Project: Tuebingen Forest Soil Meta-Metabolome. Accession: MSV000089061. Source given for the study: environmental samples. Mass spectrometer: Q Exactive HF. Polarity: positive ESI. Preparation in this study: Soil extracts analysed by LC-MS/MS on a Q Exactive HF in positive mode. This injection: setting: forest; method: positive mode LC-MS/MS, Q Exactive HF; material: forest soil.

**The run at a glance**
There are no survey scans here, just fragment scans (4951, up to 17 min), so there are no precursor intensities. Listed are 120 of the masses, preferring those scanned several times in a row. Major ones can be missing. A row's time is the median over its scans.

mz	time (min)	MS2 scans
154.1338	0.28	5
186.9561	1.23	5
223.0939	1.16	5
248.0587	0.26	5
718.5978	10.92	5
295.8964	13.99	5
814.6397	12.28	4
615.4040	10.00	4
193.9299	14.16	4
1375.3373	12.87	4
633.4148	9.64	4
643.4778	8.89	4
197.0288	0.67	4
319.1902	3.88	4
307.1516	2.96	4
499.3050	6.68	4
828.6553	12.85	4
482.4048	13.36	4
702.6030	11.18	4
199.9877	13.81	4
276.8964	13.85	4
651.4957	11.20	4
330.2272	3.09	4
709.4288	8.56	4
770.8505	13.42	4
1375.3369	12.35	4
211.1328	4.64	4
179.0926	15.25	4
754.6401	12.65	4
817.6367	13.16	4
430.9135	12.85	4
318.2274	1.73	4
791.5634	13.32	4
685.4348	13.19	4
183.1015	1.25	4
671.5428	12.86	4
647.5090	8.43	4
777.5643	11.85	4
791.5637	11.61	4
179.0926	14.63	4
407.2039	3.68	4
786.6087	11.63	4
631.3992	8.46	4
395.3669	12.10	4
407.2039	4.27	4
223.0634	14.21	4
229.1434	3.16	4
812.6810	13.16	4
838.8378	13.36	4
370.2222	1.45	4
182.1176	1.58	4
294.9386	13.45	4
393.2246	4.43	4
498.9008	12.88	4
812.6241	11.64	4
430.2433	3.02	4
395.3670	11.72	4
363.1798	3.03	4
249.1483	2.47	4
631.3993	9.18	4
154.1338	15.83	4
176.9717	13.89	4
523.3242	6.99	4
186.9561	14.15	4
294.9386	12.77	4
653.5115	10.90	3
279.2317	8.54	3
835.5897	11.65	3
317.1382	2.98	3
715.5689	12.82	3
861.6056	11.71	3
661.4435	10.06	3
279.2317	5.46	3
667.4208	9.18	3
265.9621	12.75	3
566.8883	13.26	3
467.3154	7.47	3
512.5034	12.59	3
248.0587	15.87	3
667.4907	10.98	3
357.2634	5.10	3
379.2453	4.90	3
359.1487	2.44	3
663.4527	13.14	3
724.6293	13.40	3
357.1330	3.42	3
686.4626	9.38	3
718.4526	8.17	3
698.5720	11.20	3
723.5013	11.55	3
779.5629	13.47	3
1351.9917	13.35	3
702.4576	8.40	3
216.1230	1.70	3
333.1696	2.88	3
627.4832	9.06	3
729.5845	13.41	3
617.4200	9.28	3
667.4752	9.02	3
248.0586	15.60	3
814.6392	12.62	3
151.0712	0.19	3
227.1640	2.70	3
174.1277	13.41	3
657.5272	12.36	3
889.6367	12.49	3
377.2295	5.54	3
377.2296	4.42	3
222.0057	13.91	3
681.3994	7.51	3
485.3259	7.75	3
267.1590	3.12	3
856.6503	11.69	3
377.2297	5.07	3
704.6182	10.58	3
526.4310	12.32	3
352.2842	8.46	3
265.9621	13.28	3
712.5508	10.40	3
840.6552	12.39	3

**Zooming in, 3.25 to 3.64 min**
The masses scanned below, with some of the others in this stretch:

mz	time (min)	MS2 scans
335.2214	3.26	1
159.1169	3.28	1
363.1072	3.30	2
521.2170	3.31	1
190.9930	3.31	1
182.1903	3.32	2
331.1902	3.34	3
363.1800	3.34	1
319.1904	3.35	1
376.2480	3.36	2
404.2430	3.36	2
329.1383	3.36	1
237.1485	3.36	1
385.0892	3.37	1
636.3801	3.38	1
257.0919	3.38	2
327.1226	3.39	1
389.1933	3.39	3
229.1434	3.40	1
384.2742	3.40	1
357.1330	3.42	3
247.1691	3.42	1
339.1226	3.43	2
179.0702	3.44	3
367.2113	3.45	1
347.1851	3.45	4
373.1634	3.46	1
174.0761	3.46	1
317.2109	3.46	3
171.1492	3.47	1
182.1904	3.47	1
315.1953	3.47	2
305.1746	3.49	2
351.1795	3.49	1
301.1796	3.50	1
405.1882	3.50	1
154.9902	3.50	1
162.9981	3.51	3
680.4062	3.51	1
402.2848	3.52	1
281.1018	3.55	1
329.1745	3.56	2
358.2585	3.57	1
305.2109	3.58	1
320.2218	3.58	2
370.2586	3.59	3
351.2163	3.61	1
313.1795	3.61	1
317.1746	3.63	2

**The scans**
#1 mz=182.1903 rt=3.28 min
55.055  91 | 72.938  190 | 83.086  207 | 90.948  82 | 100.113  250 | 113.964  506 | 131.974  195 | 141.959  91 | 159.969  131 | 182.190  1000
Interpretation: Ion formula C12H24N+; adduct and structure open.

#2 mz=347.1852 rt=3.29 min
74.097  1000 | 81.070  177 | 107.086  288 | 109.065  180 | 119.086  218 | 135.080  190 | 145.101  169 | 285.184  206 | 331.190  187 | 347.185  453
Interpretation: Ion formula C20H27O5+; adduct and structure open.
Peak assignments: 81.070 C6H9+; 107.086 C8H11+; 109.065 C7H9O+; 119.086 C9H11+; 135.080 C9H11O+; 285.184 C19H25O2+ loss of CH2O3; 347.185 C20H27O5+ precursor

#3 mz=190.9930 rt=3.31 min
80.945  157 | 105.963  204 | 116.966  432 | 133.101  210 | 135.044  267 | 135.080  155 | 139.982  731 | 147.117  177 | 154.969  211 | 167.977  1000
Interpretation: Likely inorganic or metal-containing ion.

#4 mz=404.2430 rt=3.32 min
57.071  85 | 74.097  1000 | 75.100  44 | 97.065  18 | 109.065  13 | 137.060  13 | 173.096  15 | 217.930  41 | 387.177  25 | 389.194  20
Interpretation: Ion formula probably C23H34NO5+. A better scan would help confirm this.
Peak assignments: 57.071 C4H9+

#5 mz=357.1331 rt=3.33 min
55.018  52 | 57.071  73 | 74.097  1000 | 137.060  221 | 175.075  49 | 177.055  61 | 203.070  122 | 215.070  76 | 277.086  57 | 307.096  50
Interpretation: Likely formula C20H20O6 ([M+H]+, ion C20H21O6+). Some main peaks are unassigned, so the spectrum may be mixed.

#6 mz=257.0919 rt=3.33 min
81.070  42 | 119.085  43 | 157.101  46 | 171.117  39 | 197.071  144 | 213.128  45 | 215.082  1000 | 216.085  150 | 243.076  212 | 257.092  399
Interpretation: Likely formula C14H12N2O3 ([M+H]+, ion C14H13N2O3+).
Peak assignments: 81.070 C6H9+; 197.071 C12H9N2O+ loss of C2H4O2; 215.082 C12H11N2O2+ loss of C2H2O; 243.076 C13H11N2O3+ loss of CH2; 257.092 C14H13N2O3+ precursor
Ranked candidates for C14H12N2O3 [M+H]+: Harmic Acid Methyl Ester, COC(=O)c1nccc2c1[nH]c1cc(OC)ccc12: 9%; methyl 9-methyl-4-oxo-1H-pyrido[2,3-b]indole-2-carboxylate, COC(=O)c1cc(=O)c2c3ccccc3n(C)c2[nH]1: 6%; COC(=O)c1cc2c([nH]c3ccc(O)cc32)c(C)n1 (in silico): 4%; methyl 6-methoxy-9H-pyrido[3,4-b]indole-1-carboxylate, COC(=O)c1nccc2c1[nH]c1ccc(OC)cc12: 4%; COC(=O)c1ncc(OC)c2c1[nH]c1ccccc12: 3%; not listed: 74%

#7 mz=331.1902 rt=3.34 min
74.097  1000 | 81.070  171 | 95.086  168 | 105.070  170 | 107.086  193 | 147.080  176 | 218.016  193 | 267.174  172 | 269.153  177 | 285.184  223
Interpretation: Neutral losses: CH2O2 to 285.184, CH2O2 + H2O to 267.174. Fragments with one fitting formula: 147.080 C10H11O+, 107.086 C8H11+, 105.070 C8H9+, 95.086 C7H11+, 81.070 C6H9+, 74.097 C4H12N+.

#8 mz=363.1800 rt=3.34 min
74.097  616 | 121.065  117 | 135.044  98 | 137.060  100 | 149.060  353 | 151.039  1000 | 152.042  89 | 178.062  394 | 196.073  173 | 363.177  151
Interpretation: Likely formula C20H26O6 ([M+H]+, ion C20H27O6+). A better scan would help confirm this.
Peak assignments: 121.065 C8H9O+; 135.044 C8H7O2+; 137.060 C8H9O2+; 149.060 C9H9O2+; 151.039 C8H7O3+; 178.062 C10H10O3+•; 196.073 C10H12O4+•; 363.177 C20H27O6+ precursor

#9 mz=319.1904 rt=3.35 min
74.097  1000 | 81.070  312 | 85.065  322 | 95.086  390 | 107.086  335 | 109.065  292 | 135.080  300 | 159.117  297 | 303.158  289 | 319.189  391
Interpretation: Ion formula C19H27O4+; adduct and structure open.
Peak assignments: 81.070 C6H9+; 85.065 C5H9O+; 95.086 C7H11+; 107.086 C8H11+; 109.065 C7H9O+; 135.080 C9H11O+; 319.189 C19H27O4+ precursor

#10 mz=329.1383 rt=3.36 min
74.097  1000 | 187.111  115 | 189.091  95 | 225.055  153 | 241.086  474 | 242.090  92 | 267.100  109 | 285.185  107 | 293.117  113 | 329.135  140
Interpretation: Ion formula probably C19H21O5+. Some main peaks are unassigned, so the spectrum may be mixed.

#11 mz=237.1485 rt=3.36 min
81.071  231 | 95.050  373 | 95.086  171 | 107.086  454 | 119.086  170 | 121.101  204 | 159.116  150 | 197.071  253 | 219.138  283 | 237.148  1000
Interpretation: Likely formula C14H20O3 ([M+H]+, ion C14H21O3+).
Peak assignments: 81.071 C6H9+; 95.050 C6H7O+; 95.086 C7H11+; 107.086 C8H11+; 119.086 C9H11+; 219.138 C14H19O2+ loss of H2O; 237.148 C14H21O3+ precursor

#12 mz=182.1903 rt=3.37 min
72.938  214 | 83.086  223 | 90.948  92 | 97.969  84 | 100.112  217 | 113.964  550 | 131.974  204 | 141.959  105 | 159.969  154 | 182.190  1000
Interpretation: Ion formula probably C12H24N+.

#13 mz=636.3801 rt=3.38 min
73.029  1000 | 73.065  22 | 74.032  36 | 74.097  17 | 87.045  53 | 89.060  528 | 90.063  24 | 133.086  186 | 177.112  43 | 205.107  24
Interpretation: Likely formula C27H54O15 ([M+NH4]+, ion C27H58NO15+).
Peak assignments: 73.029 C3H5O2+; 87.045 C4H7O2+; 89.060 C4H9O2+; 177.112 C8H17O4+
Ranked candidates for C27H54O15 [M+NH4]+: O=C(O)CCOCCOCCOCCOCCOCCOCCOCCOCCOCCOCCOCCOCCO: 16%; O=COCCOCCOCCOCCOCCOCCOCCOCCOCCOCCOCCOCCOCCO (in silico): 11%; COC(=O)COCCOCCOCCOCCOCCOCCOCCOCCOCCOCCOCCOCCO: 7%; not listed: 66%

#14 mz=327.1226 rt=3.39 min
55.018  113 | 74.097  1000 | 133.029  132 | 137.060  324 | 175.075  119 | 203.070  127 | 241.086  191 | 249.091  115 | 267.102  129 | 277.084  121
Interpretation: Ion formula probably C19H19O5+.
Peak assignments: 55.018 C3H3O+; 133.029 C8H5O2+; 137.060 C8H9O2+; 175.075 C11H11O2+; 203.070 C12H11O3+; 241.086 C15H13O3+ loss of C4H6O2; 249.091 C17H13O2+ loss of C2H6O3; 267.102 C17H15O3+ loss of C2H4O2

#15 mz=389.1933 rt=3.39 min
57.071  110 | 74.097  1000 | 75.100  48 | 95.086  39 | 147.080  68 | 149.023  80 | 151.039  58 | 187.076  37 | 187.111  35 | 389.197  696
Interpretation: Fragments with one fitting formula: 151.039 C8H7O3+, 149.023 C8H5O3+, 74.097 C4H12N+.

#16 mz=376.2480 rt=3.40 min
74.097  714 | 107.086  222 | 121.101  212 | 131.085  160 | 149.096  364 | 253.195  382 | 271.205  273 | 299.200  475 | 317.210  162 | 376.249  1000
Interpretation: Ion formula C22H34NO4+; adduct and structure open. Likely class: Prenol lipids.
Peak assignments: 74.097 C4H12N+; 107.086 C8H11+; 253.195 C19H25+; 299.200 C20H27O2+ loss of C2H7NO2; 376.249 C22H34NO4+ precursor

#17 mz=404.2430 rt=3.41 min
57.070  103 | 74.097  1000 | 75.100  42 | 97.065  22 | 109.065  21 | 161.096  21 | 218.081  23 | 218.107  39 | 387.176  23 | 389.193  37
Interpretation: Ion formula probably C23H34NO5+. A better scan would help confirm this.
Peak assignments: 57.070 C4H9+

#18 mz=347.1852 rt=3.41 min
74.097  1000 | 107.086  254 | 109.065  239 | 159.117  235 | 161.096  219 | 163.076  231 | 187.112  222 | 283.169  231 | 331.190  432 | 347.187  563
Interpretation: Ion formula C20H27O5+; adduct and structure open.
Peak assignments: 107.086 C8H11+; 109.065 C7H9O+; 161.096 C11H13O+; 163.076 C10H11O2+; 187.112 C13H15O+; 283.169 C19H23O2+ loss of CH2O2 + H2O; 347.187 C20H27O5+ precursor

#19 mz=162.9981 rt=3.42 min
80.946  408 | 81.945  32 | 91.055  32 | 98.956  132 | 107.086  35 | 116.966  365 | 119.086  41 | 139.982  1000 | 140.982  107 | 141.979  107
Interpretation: Likely inorganic or metal-containing ion.

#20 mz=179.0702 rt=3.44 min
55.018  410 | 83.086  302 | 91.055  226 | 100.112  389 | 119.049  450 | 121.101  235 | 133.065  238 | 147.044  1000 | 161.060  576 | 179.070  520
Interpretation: Likely Coniferyl aldehyde, COc1cc(C=CC=O)ccc1O or a close isomer (C10H10O3, [M+H]+).
Peak assignments: 55.018 C3H3O+; 91.055 C7H7+ loss of C3H4O3; 119.049 C8H7O+ loss of C2H4O2; 133.065 C9H9O+ loss of CH2O2; 147.044 C9H7O2+ loss of CH4O; 161.060 C10H9O2+ loss of H2O; 179.070 C10H11O3+ precursor
Ranked candidates for C10H10O3 [M+H]+: Coniferyl aldehyde, COc1cc(C=CC=O)ccc1O: 26%; 3-(3-hydroxy-4-methoxyphenyl)prop-2-enal, COc1ccc(C=CC=O)cc1O: 10%; Methyl 4-hydroxycinnamate, COC(=O)C=Cc1ccc(O)cc1: 10%; not listed: 54%

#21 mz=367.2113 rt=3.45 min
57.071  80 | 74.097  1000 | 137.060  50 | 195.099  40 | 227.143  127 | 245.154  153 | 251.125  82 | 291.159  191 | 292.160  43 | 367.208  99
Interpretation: Likely formula C20H30O6 ([M+H]+, ion C20H31O6+). Some main peaks are unassigned, so the spectrum may be mixed.

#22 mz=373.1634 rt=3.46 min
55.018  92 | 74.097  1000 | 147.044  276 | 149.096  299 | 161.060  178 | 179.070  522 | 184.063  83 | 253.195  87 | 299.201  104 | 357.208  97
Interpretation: No confident match or formula.

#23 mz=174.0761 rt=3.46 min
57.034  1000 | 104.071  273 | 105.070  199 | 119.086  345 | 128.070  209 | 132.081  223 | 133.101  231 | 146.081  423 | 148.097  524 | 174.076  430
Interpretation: Ion formula C7H12NO4+; adduct and structure open.

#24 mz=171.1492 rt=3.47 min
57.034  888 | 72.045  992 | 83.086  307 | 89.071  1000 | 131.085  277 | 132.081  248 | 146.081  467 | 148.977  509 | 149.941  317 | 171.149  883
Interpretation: Likely formula C9H18N2O ([M+H]+, ion C9H19N2O+).

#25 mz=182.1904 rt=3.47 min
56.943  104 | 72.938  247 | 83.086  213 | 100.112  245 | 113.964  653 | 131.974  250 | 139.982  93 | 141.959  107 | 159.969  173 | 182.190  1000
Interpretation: Ion formula probably C12H24N+. Some main peaks are unassigned, so the spectrum may be mixed.

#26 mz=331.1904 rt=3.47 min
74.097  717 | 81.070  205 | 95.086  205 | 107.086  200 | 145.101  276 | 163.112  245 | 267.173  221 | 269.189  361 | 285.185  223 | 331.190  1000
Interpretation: Ion formula C20H27O4+; adduct and structure open.
Peak assignments: 81.070 C6H9+; 95.086 C7H11+; 107.086 C8H11+; 163.112 C11H15O+; 285.185 C19H25O2+ loss of CH2O2; 331.190 C20H27O4+ precursor

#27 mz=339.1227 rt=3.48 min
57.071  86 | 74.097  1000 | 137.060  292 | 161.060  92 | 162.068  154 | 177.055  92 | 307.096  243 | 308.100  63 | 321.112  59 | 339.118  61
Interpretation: Comes out with scan 5, and together they fit one molecule, C20H20O6, as [M+H]+ there and [M+H-H2O]+ here. So this ion is probably C20H19O5+.

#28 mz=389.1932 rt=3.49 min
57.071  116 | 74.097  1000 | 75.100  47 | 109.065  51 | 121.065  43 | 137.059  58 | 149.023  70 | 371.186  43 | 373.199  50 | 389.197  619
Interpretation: Fragments with one fitting formula: 149.023 C8H5O3+, 109.065 C7H9O+.

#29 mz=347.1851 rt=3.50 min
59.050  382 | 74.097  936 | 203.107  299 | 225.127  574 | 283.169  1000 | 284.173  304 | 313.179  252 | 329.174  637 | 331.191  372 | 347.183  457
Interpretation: Ion formula C20H27O5+; adduct and structure open.
Peak assignments: 59.050 C3H7O+; 203.107 C13H15O2+; 225.127 C16H17O+; 283.169 C19H23O2+ loss of CH2O2 + H2O; 329.174 C20H25O4+ loss of H2O; 347.183 C20H27O5+ precursor

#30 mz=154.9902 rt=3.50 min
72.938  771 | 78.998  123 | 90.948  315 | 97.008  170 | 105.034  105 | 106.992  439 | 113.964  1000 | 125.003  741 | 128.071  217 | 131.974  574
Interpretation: Likely iron adduct ion: FeC4H7N2O+.

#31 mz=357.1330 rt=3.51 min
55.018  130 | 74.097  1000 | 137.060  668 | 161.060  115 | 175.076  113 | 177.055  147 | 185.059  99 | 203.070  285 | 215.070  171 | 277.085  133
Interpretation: Likely formula C20H20O6 ([M+H]+, ion C20H21O6+).
Peak assignments: 55.018 C3H3O+; 137.060 C8H9O2+; 161.060 C10H9O2+; 175.076 C11H11O2+; 177.055 C10H9O3+; 203.070 C12H11O3+; 215.070 C13H11O3+

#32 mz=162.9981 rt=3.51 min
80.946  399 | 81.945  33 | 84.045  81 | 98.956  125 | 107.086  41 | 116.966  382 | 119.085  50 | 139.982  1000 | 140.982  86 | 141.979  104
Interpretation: Likely inorganic or metal-containing ion.

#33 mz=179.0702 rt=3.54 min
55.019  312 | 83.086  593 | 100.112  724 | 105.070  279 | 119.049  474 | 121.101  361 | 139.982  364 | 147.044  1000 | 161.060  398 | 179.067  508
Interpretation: Neutral losses: H2O to 161.060, CH4O to 147.044, C2H4O2 to 119.049, C2H2O3 to 105.070. Fragments with one fitting formula: 105.070 C8H9+, 100.112 C6H14N+, 83.086 C6H11+.

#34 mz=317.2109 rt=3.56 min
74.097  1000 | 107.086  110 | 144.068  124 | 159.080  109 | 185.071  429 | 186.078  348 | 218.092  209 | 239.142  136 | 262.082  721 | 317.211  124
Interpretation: Ion formula probably C20H29O3+. Some main peaks are unassigned, so the spectrum may be mixed.

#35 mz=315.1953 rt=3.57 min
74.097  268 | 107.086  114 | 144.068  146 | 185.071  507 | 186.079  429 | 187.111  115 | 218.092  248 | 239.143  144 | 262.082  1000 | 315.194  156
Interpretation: Ion formula probably C20H27O3+. Some main peaks are unassigned, so the spectrum may be mixed.

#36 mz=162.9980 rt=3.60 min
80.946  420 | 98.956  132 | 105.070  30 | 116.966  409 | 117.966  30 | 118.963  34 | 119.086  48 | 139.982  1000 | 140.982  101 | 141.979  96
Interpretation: Likely inorganic or metal-containing ion.

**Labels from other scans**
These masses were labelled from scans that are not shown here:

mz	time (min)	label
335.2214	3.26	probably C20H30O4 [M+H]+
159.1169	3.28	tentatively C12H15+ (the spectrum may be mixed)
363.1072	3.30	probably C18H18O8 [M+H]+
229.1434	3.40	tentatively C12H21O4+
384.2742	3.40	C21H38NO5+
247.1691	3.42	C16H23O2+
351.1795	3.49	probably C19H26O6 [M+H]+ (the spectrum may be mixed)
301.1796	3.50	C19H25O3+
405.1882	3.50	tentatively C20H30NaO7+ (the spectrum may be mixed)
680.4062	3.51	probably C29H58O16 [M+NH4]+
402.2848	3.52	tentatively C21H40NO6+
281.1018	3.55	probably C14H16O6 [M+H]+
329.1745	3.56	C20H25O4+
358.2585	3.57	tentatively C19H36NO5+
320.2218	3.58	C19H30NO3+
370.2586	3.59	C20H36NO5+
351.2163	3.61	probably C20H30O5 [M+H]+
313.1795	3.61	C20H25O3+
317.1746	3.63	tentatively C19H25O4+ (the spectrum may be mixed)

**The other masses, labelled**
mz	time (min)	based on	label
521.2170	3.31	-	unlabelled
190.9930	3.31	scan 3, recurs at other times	probably an inorganic or metal-containing ion (perhaps background, or a peak's tail)
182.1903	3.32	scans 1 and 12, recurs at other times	probably C12H24N+ (perhaps background, or a peak's tail)
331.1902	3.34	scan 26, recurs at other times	C20H27O4+ (perhaps background, or a peak's tail)
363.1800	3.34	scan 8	probably C20H26O6 [M+H]+
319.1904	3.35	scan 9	C19H27O4+
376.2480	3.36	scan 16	C22H34NO4+
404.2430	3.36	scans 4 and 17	tentatively C23H34NO5+
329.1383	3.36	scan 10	tentatively C19H21O5+ (the spectrum may be mixed)
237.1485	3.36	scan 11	probably C14H20O3 [M+H]+
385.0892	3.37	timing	probably [M+Na]+ of the molecule that gives 363.1072 (C18H18O8)
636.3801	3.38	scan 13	probably C27H54O15 [M+NH4]+
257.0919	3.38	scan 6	probably C14H12N2O3 [M+H]+
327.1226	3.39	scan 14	tentatively C19H19O5+
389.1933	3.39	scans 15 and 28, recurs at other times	unlabelled (perhaps background, or a peak's tail)
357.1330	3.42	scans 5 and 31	probably C20H20O6 [M+H]+ (the spectrum may be mixed)
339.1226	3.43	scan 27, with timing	probably [M+H-H2O]+ of the molecule that gives 357.1330 (C20H20O6)
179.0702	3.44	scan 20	likely Coniferyl aldehyde or an isomer, C10H10O3 [M+H]+
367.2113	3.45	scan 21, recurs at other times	probably C20H30O6 [M+H]+ (the spectrum may be mixed) (perhaps background, or a peak's tail)
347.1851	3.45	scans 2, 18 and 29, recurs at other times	C20H27O5+ (perhaps background, or a peak's tail)
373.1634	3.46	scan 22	unlabelled
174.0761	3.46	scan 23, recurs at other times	probably C7H12NO4+ (perhaps background, or a peak's tail)
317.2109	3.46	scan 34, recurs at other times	tentatively C20H29O3+ (the spectrum may be mixed) (perhaps background, or a peak's tail)
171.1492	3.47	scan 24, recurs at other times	probably C9H18N2O [M+H]+ (perhaps background, or a peak's tail)
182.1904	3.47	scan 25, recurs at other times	tentatively C12H24N+ (the spectrum may be mixed) (perhaps background, or a peak's tail)
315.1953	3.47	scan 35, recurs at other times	tentatively C20H27O3+ (the spectrum may be mixed) (perhaps background, or a peak's tail)
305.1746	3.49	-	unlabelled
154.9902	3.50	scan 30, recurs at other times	probably an iron adduct ion (perhaps background, or a peak's tail)
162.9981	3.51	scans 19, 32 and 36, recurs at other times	probably an inorganic or metal-containing ion (perhaps background, or a peak's tail)
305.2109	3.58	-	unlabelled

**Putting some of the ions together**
- At 3.30 min, 2 masses probably come from one molecule, C18H18O8: 363.1072 [M+H]+ and 385.0892 [M+Na]+.
- At 3.42 min, 2 masses probably come from one molecule, C20H20O6: 357.1330 [M+H]+ and 339.1226 [M+H-H2O]+.